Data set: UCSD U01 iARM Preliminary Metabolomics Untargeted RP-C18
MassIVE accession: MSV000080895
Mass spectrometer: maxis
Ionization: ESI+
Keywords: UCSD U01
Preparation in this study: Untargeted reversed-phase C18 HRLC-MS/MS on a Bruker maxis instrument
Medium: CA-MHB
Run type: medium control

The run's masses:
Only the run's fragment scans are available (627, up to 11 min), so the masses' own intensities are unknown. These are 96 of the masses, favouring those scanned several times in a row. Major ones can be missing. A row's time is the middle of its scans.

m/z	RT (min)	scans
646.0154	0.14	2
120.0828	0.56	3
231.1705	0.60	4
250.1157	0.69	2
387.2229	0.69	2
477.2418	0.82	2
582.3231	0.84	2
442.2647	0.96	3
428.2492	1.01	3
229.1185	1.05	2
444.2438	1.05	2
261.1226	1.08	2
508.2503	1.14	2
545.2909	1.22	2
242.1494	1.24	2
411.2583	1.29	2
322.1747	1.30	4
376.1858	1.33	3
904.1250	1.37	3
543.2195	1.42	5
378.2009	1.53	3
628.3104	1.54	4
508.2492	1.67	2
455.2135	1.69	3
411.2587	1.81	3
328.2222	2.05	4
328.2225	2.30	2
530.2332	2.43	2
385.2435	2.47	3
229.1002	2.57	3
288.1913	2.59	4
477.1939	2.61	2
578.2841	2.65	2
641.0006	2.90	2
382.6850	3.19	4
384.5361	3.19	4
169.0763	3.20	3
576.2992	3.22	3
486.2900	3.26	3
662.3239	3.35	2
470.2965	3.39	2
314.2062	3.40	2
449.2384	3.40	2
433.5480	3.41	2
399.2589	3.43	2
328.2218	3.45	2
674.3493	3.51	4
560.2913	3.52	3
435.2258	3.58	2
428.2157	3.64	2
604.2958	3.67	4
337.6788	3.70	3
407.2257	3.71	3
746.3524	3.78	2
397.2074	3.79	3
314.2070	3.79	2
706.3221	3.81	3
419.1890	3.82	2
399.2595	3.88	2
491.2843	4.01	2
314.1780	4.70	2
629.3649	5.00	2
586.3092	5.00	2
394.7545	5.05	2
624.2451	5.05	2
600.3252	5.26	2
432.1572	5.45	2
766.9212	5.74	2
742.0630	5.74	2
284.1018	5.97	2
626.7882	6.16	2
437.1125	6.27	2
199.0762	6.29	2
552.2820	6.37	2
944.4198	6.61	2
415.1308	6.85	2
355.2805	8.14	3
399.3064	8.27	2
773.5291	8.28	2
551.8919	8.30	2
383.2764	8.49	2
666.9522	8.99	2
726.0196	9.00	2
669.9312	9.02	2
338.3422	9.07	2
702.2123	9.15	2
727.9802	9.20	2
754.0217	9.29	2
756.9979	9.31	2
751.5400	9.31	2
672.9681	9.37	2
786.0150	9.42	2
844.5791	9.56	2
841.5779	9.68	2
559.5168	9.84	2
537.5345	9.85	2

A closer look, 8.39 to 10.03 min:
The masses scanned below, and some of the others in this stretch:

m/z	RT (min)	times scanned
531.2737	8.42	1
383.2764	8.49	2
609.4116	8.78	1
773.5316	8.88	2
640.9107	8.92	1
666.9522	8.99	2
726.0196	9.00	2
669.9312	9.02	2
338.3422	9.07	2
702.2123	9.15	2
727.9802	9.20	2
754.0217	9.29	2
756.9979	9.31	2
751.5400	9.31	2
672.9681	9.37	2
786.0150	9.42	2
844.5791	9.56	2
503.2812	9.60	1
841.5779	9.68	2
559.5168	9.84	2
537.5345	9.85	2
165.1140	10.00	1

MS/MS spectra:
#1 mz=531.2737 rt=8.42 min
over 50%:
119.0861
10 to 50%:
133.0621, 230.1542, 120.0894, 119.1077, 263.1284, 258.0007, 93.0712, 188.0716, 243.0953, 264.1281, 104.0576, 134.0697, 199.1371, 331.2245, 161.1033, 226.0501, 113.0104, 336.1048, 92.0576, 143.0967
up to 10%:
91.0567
Fragments with one fitting formula: 119.1077 C6H15O2+, 93.0712 C7H9+.

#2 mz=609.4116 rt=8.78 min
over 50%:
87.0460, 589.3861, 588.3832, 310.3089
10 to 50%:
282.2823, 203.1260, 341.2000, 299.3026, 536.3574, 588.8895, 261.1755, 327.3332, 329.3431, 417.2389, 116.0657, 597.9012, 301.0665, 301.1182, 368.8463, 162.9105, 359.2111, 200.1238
Fragments with one fitting formula: 87.0460 C4H7O2+.

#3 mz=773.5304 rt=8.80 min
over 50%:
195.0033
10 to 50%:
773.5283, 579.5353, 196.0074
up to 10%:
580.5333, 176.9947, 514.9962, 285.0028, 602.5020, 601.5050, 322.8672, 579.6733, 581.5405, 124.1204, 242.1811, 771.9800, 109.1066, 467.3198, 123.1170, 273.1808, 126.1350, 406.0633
Best ion formula, uncertain: C40H79NaO10P+. Likely class: Glycerophospholipids.
Peak formulas, by exact mass: 773.5283 C40H79NaO10P+ (precursor); 195.0033 C3H9NaO6P+

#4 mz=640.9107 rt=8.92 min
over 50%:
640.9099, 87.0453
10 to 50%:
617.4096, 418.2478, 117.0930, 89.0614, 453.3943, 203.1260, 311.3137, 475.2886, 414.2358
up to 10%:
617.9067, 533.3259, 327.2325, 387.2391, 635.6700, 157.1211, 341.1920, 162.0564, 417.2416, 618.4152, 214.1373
Fragments with one fitting formula: 117.0930 C6H13O2+, 89.0614 C4H9O2+, 87.0453 C4H7O2+. Commonly read as 89.0614 (polyethylene glycol unit), though other structures fit.

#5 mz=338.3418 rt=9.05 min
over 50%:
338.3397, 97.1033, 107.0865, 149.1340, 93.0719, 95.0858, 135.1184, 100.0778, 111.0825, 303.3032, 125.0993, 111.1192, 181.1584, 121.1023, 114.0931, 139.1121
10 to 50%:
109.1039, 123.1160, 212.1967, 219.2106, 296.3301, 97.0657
Lipid FA 22:1 amide (C22H43NO, [M+H]+); chains and positions are not fixed.
Peak formulas, by exact mass: 338.3397 C22H44NO+ (precursor); 303.3032 C22H39+ (H2O + NH3 lost); 296.3301 C20H42N+ (C2H2O lost); 181.1584 C12H21O+; 149.1340 C11H17+; 139.1121 C9H15O+; 135.1184 C10H15+; 123.1160 C9H15+; 121.1023 C9H13+; 114.0931 C6H12NO+; 111.0825 C7H11O+; 107.0865 C8H11+; 100.0778 C5H10NO+; 97.1033 C7H13+; 97.0657 C6H9O+; 95.0858 C7H11+; 93.0719 C7H9+

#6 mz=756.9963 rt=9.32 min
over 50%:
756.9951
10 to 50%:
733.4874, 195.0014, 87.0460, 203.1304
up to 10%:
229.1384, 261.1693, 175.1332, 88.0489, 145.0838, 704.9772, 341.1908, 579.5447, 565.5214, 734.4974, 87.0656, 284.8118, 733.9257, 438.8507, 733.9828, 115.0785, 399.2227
Fragments with one fitting formula: 87.0460 C4H7O2+.

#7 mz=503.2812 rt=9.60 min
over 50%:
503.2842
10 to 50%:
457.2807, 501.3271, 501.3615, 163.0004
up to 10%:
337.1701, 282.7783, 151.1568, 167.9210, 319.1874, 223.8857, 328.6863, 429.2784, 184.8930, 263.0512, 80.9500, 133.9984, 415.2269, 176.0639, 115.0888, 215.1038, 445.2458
Neutral losses: CH2O2 to 457.2807, C2H2O3 to 429.2784. Fragments with one fitting formula: 115.0888 C5H11N2O+.

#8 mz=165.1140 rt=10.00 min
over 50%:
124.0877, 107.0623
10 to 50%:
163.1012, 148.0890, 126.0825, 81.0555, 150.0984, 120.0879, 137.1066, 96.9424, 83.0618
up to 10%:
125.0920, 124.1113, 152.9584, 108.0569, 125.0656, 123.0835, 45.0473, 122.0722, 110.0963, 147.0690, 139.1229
The ion is C8H13N4+.
Peak formulas, by exact mass: 148.0890 C8H10N3+ (NH3 lost); 124.0877 C6H10N3+ (C2H3N lost); 122.0722 C6H8N3+ (C2H5N lost); 110.0963 C7H12N+ (CHN3 lost); 108.0569 C5H6N3+ (C3H7N lost); 107.0623 C6H7N2+ (C2H6N2 lost); 83.0618 C4H7N2+ (C4H6N2 lost)

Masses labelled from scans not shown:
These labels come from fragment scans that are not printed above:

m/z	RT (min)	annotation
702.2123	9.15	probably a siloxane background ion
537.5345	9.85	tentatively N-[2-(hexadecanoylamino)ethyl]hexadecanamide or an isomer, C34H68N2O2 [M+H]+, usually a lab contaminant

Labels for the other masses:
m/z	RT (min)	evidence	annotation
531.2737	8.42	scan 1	not assigned
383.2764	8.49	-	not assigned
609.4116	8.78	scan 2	not assigned
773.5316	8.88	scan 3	tentatively C40H79NaO10P+
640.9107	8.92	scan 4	not assigned
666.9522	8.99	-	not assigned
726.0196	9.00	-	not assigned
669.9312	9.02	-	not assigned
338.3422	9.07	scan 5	FA 22:1 amide, C22H43NO [M+H]+, usually a lab contaminant
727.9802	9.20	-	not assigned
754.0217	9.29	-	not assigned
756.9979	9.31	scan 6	not assigned
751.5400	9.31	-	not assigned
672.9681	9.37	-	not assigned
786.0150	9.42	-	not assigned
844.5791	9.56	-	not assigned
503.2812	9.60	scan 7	not assigned
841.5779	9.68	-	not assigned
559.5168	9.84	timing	probably [M+Na]+ of the molecule that gives 537.5345 (tentatively N-[2-(hexadecanoylamino)ethyl]hexadecanamide or an isomer), usually a lab contaminant
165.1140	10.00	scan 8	C8H13N4+

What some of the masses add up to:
- At 9.85 min, 2 masses probably come from one molecule, tentatively N-[2-(hexadecanoylamino)ethyl]hexadecanamide or an isomer (C34H68N2O2), usually a lab contaminant: 537.5345 [M+H]+ and 559.5168 [M+Na]+.